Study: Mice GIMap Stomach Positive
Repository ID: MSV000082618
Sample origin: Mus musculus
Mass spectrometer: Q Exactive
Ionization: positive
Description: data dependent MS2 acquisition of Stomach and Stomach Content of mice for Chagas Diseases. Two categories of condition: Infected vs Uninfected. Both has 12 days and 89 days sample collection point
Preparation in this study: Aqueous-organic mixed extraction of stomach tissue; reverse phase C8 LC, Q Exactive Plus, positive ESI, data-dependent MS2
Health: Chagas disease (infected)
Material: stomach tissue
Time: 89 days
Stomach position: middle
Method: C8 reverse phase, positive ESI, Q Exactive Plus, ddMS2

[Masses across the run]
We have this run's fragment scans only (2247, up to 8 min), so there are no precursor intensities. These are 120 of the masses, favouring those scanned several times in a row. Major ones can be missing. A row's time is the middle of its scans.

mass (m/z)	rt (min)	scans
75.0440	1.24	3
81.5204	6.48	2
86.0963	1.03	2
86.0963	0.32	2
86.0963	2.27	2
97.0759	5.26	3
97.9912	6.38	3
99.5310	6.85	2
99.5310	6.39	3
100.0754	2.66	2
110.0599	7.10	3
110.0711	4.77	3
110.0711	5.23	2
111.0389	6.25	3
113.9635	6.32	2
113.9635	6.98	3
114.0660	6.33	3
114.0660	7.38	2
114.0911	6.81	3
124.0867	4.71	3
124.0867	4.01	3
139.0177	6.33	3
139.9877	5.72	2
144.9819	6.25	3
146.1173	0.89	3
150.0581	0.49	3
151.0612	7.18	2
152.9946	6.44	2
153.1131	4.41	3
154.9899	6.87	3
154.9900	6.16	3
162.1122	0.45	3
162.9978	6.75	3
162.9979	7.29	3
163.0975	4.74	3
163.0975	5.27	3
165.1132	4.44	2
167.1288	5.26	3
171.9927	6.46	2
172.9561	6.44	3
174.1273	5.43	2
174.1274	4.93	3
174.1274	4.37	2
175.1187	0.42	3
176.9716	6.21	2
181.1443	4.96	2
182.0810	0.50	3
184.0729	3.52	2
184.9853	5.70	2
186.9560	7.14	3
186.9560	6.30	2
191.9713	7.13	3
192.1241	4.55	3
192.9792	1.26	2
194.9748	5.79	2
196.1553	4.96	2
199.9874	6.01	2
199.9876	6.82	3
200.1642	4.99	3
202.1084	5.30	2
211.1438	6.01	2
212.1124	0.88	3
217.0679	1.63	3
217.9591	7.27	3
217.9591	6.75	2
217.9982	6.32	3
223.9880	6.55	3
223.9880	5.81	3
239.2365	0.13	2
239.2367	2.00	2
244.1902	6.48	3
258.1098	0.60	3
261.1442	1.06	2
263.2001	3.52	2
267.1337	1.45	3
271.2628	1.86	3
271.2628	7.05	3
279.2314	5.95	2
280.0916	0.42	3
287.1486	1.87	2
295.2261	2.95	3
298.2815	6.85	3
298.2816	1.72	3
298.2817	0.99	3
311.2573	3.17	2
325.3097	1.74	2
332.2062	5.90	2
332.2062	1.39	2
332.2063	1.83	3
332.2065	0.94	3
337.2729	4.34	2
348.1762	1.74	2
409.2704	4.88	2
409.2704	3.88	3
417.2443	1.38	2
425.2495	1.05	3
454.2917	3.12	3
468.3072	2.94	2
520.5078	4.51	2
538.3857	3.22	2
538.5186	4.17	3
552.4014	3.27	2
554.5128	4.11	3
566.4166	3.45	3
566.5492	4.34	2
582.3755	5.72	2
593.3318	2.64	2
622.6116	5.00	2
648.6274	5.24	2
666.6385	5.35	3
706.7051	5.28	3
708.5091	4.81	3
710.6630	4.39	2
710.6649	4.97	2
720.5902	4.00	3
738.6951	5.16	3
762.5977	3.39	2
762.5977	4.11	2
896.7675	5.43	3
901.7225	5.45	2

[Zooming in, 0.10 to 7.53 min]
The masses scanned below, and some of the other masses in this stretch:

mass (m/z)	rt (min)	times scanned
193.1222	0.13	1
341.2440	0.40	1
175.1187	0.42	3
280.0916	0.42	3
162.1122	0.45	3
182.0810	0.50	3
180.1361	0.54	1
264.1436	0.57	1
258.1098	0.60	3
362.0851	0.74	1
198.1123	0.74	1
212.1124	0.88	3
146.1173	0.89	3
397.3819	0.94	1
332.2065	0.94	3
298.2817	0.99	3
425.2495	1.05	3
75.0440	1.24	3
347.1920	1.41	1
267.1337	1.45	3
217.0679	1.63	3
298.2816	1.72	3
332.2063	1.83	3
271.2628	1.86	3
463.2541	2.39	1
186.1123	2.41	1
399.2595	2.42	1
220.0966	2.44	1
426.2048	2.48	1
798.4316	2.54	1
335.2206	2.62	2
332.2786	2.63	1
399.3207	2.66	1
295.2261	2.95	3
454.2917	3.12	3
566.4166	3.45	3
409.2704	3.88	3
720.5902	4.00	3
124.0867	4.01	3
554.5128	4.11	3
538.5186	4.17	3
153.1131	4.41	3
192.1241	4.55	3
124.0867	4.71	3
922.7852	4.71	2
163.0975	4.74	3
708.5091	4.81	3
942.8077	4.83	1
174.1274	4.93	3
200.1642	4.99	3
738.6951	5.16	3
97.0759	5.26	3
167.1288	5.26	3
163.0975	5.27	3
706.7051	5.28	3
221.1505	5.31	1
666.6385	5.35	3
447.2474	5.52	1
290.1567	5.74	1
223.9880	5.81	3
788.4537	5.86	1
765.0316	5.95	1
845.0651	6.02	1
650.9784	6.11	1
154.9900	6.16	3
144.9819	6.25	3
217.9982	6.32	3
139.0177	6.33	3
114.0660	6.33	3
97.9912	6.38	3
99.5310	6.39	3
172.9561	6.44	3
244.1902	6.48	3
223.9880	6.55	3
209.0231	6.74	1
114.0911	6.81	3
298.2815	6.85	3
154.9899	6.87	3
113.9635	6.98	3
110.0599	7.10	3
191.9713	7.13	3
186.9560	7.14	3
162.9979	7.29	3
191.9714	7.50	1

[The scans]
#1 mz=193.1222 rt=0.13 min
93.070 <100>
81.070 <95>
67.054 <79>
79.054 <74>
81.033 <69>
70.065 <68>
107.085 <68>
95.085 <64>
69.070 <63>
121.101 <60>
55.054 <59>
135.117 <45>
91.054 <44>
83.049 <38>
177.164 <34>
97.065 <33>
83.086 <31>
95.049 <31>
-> Low-mass fragments fit 135.117 C10H15+, 121.101 C9H13+, 107.085 C8H11+, 97.065 C6H9O+, 95.085 C7H11+, 95.049 C6H7O+, 93.070 C7H9+, 91.054 C7H7+, 83.086 C6H11+, 83.049 C5H7O+, 81.070 C6H9+, 81.033 C5H5O+, 79.054 C6H7+, 70.065 C4H8N+, 69.070 C5H9+, 67.054 C5H7+, 55.054 C4H7+. Commonly read as 91.054 (benzyl or tropylium), 70.065 (proline immonium), though other structures fit.

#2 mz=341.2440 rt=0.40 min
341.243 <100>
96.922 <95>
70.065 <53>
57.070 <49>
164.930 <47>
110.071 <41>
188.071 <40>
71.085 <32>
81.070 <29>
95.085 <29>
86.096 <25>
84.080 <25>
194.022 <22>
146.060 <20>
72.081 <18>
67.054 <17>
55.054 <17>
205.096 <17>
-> Low-mass fragments fit 110.071 C5H8N3+, 95.085 C7H11+, 86.096 C5H12N+, 84.080 C5H10N+, 81.070 C6H9+, 72.081 C4H10N+, 71.085 C5H11+, 70.065 C4H8N+, 67.054 C5H7+, 57.070 C4H9+, 55.054 C4H7+. Commonly read as 110.071 (histidine immonium), 86.096 (leucine or isoleucine immonium), 84.080 (lysine or pipecolate immonium), though other structures fit.

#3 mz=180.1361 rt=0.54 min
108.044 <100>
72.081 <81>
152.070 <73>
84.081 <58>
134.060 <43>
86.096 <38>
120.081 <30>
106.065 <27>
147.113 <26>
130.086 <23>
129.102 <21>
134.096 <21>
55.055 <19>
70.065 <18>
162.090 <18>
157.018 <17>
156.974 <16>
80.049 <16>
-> Low-mass fragments fit 134.096 C9H12N+, 120.081 C8H10N+, 106.065 C7H8N+, 86.096 C5H12N+, 84.081 C5H10N+, 72.081 C4H10N+, 70.065 C4H8N+, 55.055 C4H7+. Commonly read as 120.081 (phenylalanine immonium), 86.096 (leucine or isoleucine immonium), 84.081 (lysine or pipecolate immonium), though other structures fit.

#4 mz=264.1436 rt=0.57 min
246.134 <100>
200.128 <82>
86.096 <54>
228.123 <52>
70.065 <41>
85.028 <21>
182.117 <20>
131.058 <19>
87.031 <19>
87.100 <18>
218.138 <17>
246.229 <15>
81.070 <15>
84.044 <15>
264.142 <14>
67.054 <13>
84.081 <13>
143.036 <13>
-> Ion C11H22NO6+, likely [M+H]+ of C11H21NO6; structure open. Confidence 0.95.
Possible structures for C11H21NO6 [M+H]+ (probability): CC(C)CC(NCC(=O)C(O)C(O)CO)C(=O)O, p=42% | CC(C)CC(NCC1(O)OCC(O)C1O)C(=O)O (in silico), p=6% | CCC(C)C(NCC(=O)C(O)C(O)CO)C(=O)O, p=4% | something else, p=48%
Peak formulas, by exact mass: 67.054 C5H7+ | 70.065 C4H8N+ | 81.070 C6H9+ | 84.044 C4H6NO+ | 84.081 C5H10N+ | 85.028 C4H5O2+ | 86.096 C5H12N+ | 182.117 C10H16NO2+ | 200.128 C10H18NO3+ loss of CH2O2 + H2O | 218.138 C10H20NO4+ loss of CH2O2 | 228.123 C11H18NO4+ loss of 2 H2O | 246.134 C11H20NO5+ loss of H2O | 264.142 C11H22NO6+ (precursor)

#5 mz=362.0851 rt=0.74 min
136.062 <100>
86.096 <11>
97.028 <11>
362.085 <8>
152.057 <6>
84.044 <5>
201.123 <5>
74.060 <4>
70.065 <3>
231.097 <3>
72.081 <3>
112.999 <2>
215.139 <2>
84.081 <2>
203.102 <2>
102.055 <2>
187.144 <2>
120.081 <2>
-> Ion C11H17N5O7P+, likely [M+H]+ of C11H16N5O7P; structure open. Confidence 0.97.
Possible structures for C11H16N5O7P [M+H]+ (probability): COP(=O)(O)OCC1OC(n2cnc3c(N)ncnc32)C(O)C1O, p=21% | 2'-O-methyladenosine 5'-monophosphate, COC1C(O)C(COP(=O)(O)O)OC1n1cnc2c(N)ncnc21, p=4% | something else, p=75%
Peak formulas, by exact mass: 74.060 C3H8NO+ | 84.044 C4H6NO+ | 86.096 C5H12N+ | 97.028 C5H5O2+ | 136.062 C5H6N5+ | 152.057 C5H6N5O+ | 201.123 C9H17N2O3+ | 362.085 C11H17N5O7P+ (precursor)

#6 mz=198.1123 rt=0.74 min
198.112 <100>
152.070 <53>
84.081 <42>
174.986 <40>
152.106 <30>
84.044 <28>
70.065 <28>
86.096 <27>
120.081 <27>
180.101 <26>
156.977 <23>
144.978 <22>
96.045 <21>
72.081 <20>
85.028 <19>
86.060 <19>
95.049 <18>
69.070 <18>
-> Ion formula probably C10H16NO3+. Confidence 0.65.
Peak formulas, by exact mass: 69.070 C5H9+ | 70.065 C4H8N+ | 72.081 C4H10N+ | 84.044 C4H6NO+ | 84.081 C5H10N+ | 85.028 C4H5O2+ | 86.060 C4H8NO+ | 86.096 C5H12N+ | 95.049 C6H7O+ | 96.045 C5H6NO+ | 120.081 C8H10N+ loss of C2H6O3 | 152.070 C8H10NO2+ loss of C2H6O | 152.106 C9H14NO+ loss of CH2O2 | 180.101 C10H14NO2+ loss of H2O | 198.112 C10H16NO3+ (precursor)

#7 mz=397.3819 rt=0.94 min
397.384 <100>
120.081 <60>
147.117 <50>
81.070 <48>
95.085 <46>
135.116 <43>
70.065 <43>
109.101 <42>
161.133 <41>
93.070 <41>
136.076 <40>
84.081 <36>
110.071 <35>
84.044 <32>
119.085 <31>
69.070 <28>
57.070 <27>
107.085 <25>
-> Low-mass fragments fit 147.117 C11H15+, 136.076 C8H10NO+, 135.116 C10H15+, 120.081 C8H10N+, 119.085 C9H11+, 110.071 C5H8N3+, 109.101 C8H13+, 107.085 C8H11+, 95.085 C7H11+, 93.070 C7H9+, 84.081 C5H10N+, 84.044 C4H6NO+, 81.070 C6H9+, 70.065 C4H8N+, 69.070 C5H9+, 57.070 C4H9+. Commonly read as 136.076 (tyrosine immonium), 120.081 (phenylalanine immonium), 110.071 (histidine immonium), though other structures fit.

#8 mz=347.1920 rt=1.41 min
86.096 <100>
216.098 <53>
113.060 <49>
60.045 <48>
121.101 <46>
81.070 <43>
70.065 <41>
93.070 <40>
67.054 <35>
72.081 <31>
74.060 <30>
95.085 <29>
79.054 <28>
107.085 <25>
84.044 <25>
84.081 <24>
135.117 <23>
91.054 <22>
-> Ion C14H27N4O6+, likely [M+H]+ of C14H26N4O6; structure open. Confidence 0.96.
Peak formulas, by exact mass: 60.045 C2H6NO+ | 67.054 C5H7+ | 70.065 C4H8N+ | 72.081 C4H10N+ | 74.060 C3H8NO+ | 79.054 C6H7+ | 81.070 C6H9+ | 84.044 C4H6NO+ | 84.081 C5H10N+ | 86.096 C5H12N+ | 91.054 C7H7+ | 93.070 C7H9+ | 95.085 C7H11+ | 107.085 C8H11+ | 113.060 C6H9O2+ | 121.101 C9H13+ | 135.117 C10H15+ | 216.098 C8H14N3O4+

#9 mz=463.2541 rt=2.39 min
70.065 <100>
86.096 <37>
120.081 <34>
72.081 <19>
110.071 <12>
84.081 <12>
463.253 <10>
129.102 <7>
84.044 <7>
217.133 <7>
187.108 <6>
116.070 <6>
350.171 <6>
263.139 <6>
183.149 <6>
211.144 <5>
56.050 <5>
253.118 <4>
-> Ion C23H35N4O6+, likely [M+H]+ of C23H34N4O6; structure open. Confidence 0.97.
Possible structures for C23H34N4O6 [M+H]+ (probability): CCC(C)C(N)C(=O)N1CCCC1C(=O)NC(Cc1ccccc1)C(=O)NC(CO)C(=O)O (in silico), p=17% | CC(C)CC(N)C(=O)N1CCCC1C(=O)NC(Cc1ccccc1)C(=O)NC(CO)C(=O)O (in silico), p=4% | CCC(C)C(NC(=O)C1CCCN1C(=O)C(N)Cc1ccccc1)C(=O)NC(CO)C(=O)O, p=3% | something else, p=76%
Peak formulas, by exact mass: 56.050 C3H6N+ | 70.065 C4H8N+ | 72.081 C4H10N+ | 84.044 C4H6NO+ | 84.081 C5H10N+ | 86.096 C5H12N+ | 110.071 C5H8N3+ | 116.070 C5H10NO2+ | 120.081 C8H10N+ | 129.102 C6H13N2O+ | 183.149 C10H19N2O+ | 187.108 C8H15N2O3+ | 211.144 C11H19N2O2+ | 217.133 C13H17N2O+ | 253.118 C12H17N2O4+ | 263.139 C14H19N2O3+ | 350.171 C17H24N3O5+ | 463.253 C23H35N4O6+ (precursor)

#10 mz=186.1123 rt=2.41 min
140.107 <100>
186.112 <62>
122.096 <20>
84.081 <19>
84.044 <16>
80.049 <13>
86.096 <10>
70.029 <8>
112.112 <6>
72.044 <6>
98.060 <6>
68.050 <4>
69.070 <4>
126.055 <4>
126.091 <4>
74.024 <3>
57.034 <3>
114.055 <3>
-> The ion is C9H16NO3+. Confidence 1.00.
Peak formulas, by exact mass: 68.050 C4H6N+ | 69.070 C5H9+ | 70.029 C3H4NO+ | 72.044 C3H6NO+ | 80.049 C5H6N+ | 84.044 C4H6NO+ | 84.081 C5H10N+ | 86.096 C5H12N+ | 98.060 C5H8NO+ loss of C4H8O2 | 112.112 C7H14N+ loss of C2H2O3 | 122.096 C8H12N+ loss of CH2O2 + H2O | 126.055 C6H8NO2+ loss of C3H8O | 140.107 C8H14NO+ loss of CH2O2 | 186.112 C9H16NO3+ (precursor)

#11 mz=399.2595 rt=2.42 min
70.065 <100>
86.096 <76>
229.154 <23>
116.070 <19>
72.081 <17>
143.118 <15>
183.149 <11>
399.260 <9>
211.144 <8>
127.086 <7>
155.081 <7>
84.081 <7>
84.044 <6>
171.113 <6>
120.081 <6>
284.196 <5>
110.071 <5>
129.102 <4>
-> Ion C19H35N4O5+, likely [M+H]+ of C19H34N4O5; structure open. Confidence 0.99. Likely class: Polypeptides.
Possible structures for C19H34N4O5 [M+H]+ (probability): CCC(C)C(NC(=O)CN)C(=O)NC(C(=O)N1CCCC1C(=O)O)C(C)CC (in silico), p=7% | CCC(C)C(NC(=O)CN)C(=O)NC(CC(C)C)C(=O)N1CCCC1C(=O)O (in silico), p=6% | something else, p=87%
Peak formulas, by exact mass: 70.065 C4H8N+ | 72.081 C4H10N+ | 84.044 C4H6NO+ | 84.081 C5H10N+ | 86.096 C5H12N+ | 110.071 C5H8N3+ | 116.070 C5H10NO2+ | 120.081 C8H10N+ | 127.086 C6H11N2O+ | 129.102 C6H13N2O+ | 143.118 C7H15N2O+ | 155.081 C7H11N2O2+ | 171.113 C8H15N2O2+ | 183.149 C10H19N2O+ | 211.144 C11H19N2O2+ | 229.154 C11H21N2O3+ | 284.196 C14H26N3O3+ | 399.260 C19H35N4O5+ (precursor)

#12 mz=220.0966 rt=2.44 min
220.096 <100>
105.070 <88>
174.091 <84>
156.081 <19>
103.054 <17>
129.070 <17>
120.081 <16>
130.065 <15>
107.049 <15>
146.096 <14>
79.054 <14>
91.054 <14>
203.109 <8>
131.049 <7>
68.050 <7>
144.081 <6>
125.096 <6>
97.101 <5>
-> The ion is C12H14NO3+. Confidence 0.99.
Peak formulas, by exact mass: 68.050 C4H6N+ | 79.054 C6H7+ | 91.054 C7H7+ | 103.054 C8H7+ | 105.070 C8H9+ | 107.049 C7H7O+ | 120.081 C8H10N+ | 129.070 C10H9+ loss of C2H5NO3 | 130.065 C9H8N+ loss of C3H6O3 | 131.049 C9H7O+ loss of C3H7NO2 | 144.081 C10H10N+ loss of C2H4O3 | 146.096 C10H12N+ loss of C2H2O3 | 156.081 C11H10N+ loss of CH2O2 + H2O | 174.091 C11H12NO+ loss of CH2O2 | 220.096 C12H14NO3+ (precursor)

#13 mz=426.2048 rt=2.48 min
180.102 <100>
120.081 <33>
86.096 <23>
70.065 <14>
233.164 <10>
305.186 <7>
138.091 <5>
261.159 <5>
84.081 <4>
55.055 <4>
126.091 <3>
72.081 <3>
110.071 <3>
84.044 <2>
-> Tentative formulas, best first: C20H32N3O5S+ 0.66. If right, neutral C20H31N3O5S, [M+H]+. Under C20H32N3O5S+: peaks explained: 305.186 C17H25N2O3+, 261.159 C15H21N2O2+, 233.164 C14H21N2O+, 180.102 C10H14NO2+, 138.091 C8H12NO+, 120.081 C8H10N+, 86.096 C5H12N+, 84.081 C5H10N+, 70.065 C4H8N+.

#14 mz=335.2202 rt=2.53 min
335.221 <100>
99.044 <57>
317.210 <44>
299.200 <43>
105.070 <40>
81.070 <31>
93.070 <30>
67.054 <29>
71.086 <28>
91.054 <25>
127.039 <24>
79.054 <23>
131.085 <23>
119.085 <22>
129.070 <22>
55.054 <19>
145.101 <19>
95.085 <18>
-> The ion is C20H31O4+. Confidence 1.00.
Peak formulas, by exact mass: 55.054 C4H7+ | 67.054 C5H7+ | 71.086 C5H11+ | 79.054 C6H7+ | 81.070 C6H9+ | 91.054 C7H7+ | 93.070 C7H9+ | 95.085 C7H11+ | 99.044 C5H7O2+ | 105.070 C8H9+ | 119.085 C9H11+ | 127.039 C6H7O3+ | 129.070 C10H9+ | 131.085 C10H11+ | 145.101 C11H13+ | 299.200 C20H27O2+ loss of 2 H2O | 317.210 C20H29O3+ loss of H2O | 335.221 C20H31O4+ (precursor)

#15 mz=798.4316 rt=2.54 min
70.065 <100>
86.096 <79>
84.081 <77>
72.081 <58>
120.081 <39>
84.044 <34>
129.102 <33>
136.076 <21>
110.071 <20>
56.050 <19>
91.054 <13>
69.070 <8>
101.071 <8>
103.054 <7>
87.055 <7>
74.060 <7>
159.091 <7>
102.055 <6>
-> Low-mass fragments fit 159.091 C10H11N2+, 136.076 C8H10NO+, 129.102 C6H13N2O+, 120.081 C8H10N+, 110.071 C5H8N3+, 103.054 C8H7+, 102.055 C4H8NO2+, 101.071 C4H9N2O+, 91.054 C7H7+, 87.055 C3H7N2O+, 86.096 C5H12N+, 84.081 C5H10N+, 84.044 C4H6NO+, 74.060 C3H8NO+, 72.081 C4H10N+, 70.065 C4H8N+, 69.070 C5H9+, 56.050 C3H6N+. Commonly read as 136.076 (tyrosine immonium), 120.081 (phenylalanine immonium), 110.071 (histidine immonium), though other structures fit.

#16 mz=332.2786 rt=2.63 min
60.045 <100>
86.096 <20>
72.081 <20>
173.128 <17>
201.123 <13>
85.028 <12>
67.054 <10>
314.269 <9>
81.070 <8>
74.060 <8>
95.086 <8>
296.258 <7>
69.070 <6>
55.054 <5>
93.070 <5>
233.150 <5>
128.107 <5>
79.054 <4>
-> Ion C18H38NO4+, likely [M+H]+ of C18H37NO4; structure open. Confidence 0.88.
Peak formulas, by exact mass: 55.054 C4H7+ | 60.045 C2H6NO+ | 67.054 C5H7+ | 69.070 C5H9+ | 72.081 C4H10N+ | 74.060 C3H8NO+ | 79.054 C6H7+ | 81.070 C6H9+ | 85.028 C4H5O2+ | 86.096 C5H12N+ | 93.070 C7H9+ | 95.086 C7H11+ | 128.107 C7H14NO+ | 296.258 C18H34NO2+ loss of 2 H2O | 314.269 C18H36NO3+ loss of H2O

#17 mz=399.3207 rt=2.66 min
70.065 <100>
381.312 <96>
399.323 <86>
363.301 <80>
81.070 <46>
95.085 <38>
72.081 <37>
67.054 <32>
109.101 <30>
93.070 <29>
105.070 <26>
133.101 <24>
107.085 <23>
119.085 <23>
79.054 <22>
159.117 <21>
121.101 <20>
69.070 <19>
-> Ion C22H43N2O4+, likely [M+H]+ of C22H42N2O4; structure open. Confidence 0.90.
Peak formulas, by exact mass: 67.054 C5H7+ | 69.070 C5H9+ | 70.065 C4H8N+ | 72.081 C4H10N+ | 79.054 C6H7+ | 81.070 C6H9+ | 93.070 C7H9+ | 95.085 C7H11+ | 105.070 C8H9+ | 107.085 C8H11+ | 109.101 C8H13+ | 119.085 C9H11+ | 121.101 C9H13+ | 133.101 C10H13+ | 159.117 C12H15+ | 363.301 C22H39N2O2+ loss of 2 H2O | 399.323 C22H43N2O4+ (precursor)

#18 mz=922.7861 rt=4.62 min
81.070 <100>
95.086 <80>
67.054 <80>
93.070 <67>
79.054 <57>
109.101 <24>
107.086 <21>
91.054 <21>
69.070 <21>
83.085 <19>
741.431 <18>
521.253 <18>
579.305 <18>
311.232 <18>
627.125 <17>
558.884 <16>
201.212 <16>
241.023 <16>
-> Ion formula probably C59H104NO6+.
Peak formulas, by exact mass: 67.054 C5H7+ | 69.070 C5H9+ | 79.054 C6H7+ | 81.070 C6H9+ | 83.085 C6H11+ | 91.054 C7H7+ | 93.070 C7H9+ | 95.086 C7H11+ | 107.086 C8H11+ | 109.101 C8H13+

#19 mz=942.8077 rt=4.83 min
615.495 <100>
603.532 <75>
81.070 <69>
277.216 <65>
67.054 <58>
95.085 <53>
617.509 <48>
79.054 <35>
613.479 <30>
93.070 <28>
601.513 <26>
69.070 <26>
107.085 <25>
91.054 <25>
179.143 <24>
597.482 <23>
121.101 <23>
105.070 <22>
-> Ion formula probably C59H108NO7+. Confidence 0.54.
Peak formulas, by exact mass: 67.054 C5H7+ | 69.070 C5H9+ | 79.054 C6H7+ | 81.070 C6H9+ | 91.054 C7H7+ | 93.070 C7H9+ | 95.085 C7H11+ | 105.070 C8H9+ | 107.085 C8H11+ | 121.101 C9H13+ | 179.143 C12H19O+ | 277.216 C18H29O2+ | 603.532 C39H71O4+

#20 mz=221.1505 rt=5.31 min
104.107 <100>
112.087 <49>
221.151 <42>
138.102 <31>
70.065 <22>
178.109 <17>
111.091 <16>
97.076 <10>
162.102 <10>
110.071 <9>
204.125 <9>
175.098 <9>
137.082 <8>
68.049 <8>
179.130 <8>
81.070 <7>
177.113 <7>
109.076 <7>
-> Ion formula probably C10H17N6+. Confidence 0.69.
Peak formulas, by exact mass: 68.049 C4H6N+ | 70.065 C4H8N+ | 81.070 C6H9+ | 97.076 C5H9N2+ | 109.076 C6H9N2+ | 110.071 C5H8N3+ | 111.091 C6H11N2+ | 112.087 C5H10N3+ | 137.082 C6H9N4+ loss of C4H8N2 | 138.102 C7H12N3+ loss of C3H5N3 | 162.102 C9H12N3+ loss of CH5N3 | 175.098 C9H11N4+ loss of CH6N2 | 178.109 C8H12N5+ loss of C2H5N | 179.130 C9H15N4+ loss of CH2N2 | 204.125 C10H14N5+ loss of NH3 | 221.151 C10H17N6+ (precursor)

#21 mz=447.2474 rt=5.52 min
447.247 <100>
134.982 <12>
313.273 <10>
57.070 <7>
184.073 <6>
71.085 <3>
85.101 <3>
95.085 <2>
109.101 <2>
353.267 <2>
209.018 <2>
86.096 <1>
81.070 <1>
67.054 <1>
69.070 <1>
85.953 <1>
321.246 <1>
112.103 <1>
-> Low-mass fragments fit 109.101 C8H13+, 95.085 C7H11+, 86.096 C5H12N+, 85.101 C6H13+, 81.070 C6H9+, 71.085 C5H11+, 69.070 C5H9+, 67.054 C5H7+, 57.070 C4H9+.

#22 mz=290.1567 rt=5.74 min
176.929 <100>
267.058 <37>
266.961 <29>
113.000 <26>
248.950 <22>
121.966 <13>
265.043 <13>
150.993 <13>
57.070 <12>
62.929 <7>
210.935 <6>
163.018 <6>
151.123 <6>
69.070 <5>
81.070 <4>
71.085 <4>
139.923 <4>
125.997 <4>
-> Low-mass fragments fit 69.070 C5H9+, 57.070 C4H9+.

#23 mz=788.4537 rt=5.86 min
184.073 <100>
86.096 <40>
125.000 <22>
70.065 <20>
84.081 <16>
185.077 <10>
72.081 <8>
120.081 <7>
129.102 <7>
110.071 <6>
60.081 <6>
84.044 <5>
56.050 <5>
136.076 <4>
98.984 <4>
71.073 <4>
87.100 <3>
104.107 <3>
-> Low-mass fragments fit 129.102 C6H13N2O+, 120.081 C8H10N+, 110.071 C5H8N3+, 86.096 C5H12N+, 84.081 C5H10N+, 84.044 C4H6NO+, 72.081 C4H10N+, 70.065 C4H8N+, 60.081 C3H10N+. Commonly read as 84.081 (lysine or pipecolate immonium), 70.065 (proline immonium), though other structures fit.

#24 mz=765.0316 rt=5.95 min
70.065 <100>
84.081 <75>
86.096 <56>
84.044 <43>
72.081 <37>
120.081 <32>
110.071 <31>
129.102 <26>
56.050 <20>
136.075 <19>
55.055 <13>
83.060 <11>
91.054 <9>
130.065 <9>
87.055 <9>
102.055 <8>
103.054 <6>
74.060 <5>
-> Low-mass fragments fit 136.075 C8H10NO+, 130.065 C9H8N+, 129.102 C6H13N2O+, 120.081 C8H10N+, 110.071 C5H8N3+, 103.054 C8H7+, 102.055 C4H8NO2+, 91.054 C7H7+, 87.055 C3H7N2O+, 86.096 C5H12N+, 84.081 C5H10N+, 84.044 C4H6NO+, 83.060 C4H7N2+, 72.081 C4H10N+, 70.065 C4H8N+, 56.050 C3H6N+, 55.055 C4H7+. Commonly read as 136.075 (tyrosine immonium), 120.081 (phenylalanine immonium), 110.071 (histidine immonium), though other structures fit.

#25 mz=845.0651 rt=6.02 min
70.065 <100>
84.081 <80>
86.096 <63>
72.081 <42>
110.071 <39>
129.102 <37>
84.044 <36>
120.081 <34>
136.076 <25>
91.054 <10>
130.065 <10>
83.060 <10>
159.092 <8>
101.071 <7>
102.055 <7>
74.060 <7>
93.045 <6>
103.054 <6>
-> Low-mass fragments fit 159.092 C10H11N2+, 136.076 C8H10NO+, 130.065 C9H8N+, 129.102 C6H13N2O+, 120.081 C8H10N+, 110.071 C5H8N3+, 103.054 C8H7+, 102.055 C4H8NO2+, 101.071 C4H9N2O+, 93.045 C5H5N2+, 91.054 C7H7+, 86.096 C5H12N+, 84.081 C5H10N+, 84.044 C4H6NO+, 83.060 C4H7N2+, 74.060 C3H8NO+, 72.081 C4H10N+, 70.065 C4H8N+. Commonly read as 136.076 (tyrosine immonium), 120.081 (phenylalanine immonium), 110.071 (histidine immonium), though other structures fit.

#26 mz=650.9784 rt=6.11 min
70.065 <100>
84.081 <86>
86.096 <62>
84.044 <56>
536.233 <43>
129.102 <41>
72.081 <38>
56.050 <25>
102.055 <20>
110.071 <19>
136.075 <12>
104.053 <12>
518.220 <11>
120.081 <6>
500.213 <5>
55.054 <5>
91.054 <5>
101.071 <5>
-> Low-mass fragments fit 136.075 C8H10NO+, 129.102 C6H13N2O+, 120.081 C8H10N+, 110.071 C5H8N3+, 102.055 C4H8NO2+, 101.071 C4H9N2O+, 91.054 C7H7+, 86.096 C5H12N+, 84.081 C5H10N+, 84.044 C4H6NO+, 72.081 C4H10N+, 70.065 C4H8N+, 56.050 C3H6N+, 55.054 C4H7+. Commonly read as 110.071 (histidine immonium), 86.096 (leucine or isoleucine immonium), 84.081 (lysine or pipecolate immonium), though other structures fit.

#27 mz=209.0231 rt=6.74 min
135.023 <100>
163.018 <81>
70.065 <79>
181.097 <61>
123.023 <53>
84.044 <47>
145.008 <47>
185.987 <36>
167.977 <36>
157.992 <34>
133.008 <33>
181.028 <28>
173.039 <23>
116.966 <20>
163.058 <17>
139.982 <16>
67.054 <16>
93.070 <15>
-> Neutral losses: CH2O2 to 163.018, CH2O2 + H2O to 145.008, C2H2O3 to 135.023, C3H2O3 to 123.023. Low-mass fragments fit 84.044 C4H6NO+, 70.065 C4H8N+, 67.054 C5H7+. Commonly read as 84.044 (glutamate or glutamine fragment), 70.065 (proline immonium), though other structures fit.

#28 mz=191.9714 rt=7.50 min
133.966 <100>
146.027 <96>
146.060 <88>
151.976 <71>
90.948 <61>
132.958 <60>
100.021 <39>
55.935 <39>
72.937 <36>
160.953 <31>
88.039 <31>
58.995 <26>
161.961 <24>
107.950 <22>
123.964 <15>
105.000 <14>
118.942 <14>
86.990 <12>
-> Reads as inorganic or metal-containing ion. Confidence 0.80.

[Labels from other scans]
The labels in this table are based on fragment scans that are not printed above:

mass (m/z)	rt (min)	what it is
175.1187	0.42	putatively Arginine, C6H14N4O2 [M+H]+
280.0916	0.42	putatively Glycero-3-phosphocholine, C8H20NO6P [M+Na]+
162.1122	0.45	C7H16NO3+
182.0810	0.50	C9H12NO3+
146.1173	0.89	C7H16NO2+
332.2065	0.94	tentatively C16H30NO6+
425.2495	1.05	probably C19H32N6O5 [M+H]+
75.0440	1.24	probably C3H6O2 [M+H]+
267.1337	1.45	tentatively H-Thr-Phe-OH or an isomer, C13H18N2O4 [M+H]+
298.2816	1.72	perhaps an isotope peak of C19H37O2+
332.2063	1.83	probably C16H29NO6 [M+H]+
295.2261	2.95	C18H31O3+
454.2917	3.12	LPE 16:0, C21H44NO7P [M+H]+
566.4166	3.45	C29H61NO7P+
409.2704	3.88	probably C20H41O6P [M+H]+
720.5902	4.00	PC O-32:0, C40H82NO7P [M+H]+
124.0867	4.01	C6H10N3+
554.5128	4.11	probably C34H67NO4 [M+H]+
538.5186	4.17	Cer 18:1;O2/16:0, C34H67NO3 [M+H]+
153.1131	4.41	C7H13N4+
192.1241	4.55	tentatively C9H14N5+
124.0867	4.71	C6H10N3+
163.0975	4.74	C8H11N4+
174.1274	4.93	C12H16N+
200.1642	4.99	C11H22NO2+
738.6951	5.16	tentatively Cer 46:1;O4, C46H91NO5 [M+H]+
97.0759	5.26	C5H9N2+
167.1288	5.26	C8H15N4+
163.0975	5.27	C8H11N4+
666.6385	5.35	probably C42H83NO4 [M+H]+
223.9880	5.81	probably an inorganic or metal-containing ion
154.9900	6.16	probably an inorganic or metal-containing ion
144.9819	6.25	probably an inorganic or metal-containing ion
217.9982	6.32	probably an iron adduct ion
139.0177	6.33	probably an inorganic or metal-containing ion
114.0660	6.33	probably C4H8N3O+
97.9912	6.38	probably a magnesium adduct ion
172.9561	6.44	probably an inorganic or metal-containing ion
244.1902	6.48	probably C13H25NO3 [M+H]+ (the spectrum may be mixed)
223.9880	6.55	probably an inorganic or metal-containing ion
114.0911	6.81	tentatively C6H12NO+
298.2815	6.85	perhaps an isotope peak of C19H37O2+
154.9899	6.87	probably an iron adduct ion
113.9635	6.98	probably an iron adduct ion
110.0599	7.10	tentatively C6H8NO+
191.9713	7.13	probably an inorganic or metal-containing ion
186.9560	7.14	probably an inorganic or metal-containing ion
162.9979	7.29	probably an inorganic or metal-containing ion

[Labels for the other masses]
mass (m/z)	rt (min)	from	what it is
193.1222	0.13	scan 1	unknown
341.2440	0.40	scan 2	unknown
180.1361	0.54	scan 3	unknown
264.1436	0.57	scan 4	probably C11H21NO6 [M+H]+
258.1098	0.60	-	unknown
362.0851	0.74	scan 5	probably C11H16N5O7P [M+H]+
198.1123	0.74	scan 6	tentatively C10H16NO3+
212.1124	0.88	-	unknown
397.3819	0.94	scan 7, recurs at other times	unknown (perhaps background, or a peak's tail)
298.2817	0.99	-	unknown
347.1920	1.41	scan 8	probably C14H26N4O6 [M+H]+
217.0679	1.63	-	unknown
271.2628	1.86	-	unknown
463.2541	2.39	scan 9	probably C23H34N4O6 [M+H]+
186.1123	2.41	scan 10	C9H16NO3+
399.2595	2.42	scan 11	probably C19H34N4O5 [M+H]+
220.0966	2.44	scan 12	C12H14NO3+
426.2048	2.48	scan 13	unknown
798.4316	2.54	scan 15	unknown
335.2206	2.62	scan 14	C20H31O4+
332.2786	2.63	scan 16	probably C18H37NO4 [M+H]+
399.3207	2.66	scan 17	probably C22H42N2O4 [M+H]+
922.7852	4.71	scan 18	tentatively C59H104NO6+
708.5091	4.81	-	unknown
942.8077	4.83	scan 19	tentatively C59H108NO7+
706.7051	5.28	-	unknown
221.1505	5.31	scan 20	tentatively C10H17N6+
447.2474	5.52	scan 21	unknown
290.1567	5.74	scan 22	unknown
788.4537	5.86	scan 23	unknown
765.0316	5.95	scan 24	unknown
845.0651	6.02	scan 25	unknown
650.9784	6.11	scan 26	unknown
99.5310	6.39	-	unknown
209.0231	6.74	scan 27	unknown
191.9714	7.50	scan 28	probably an inorganic or metal-containing ion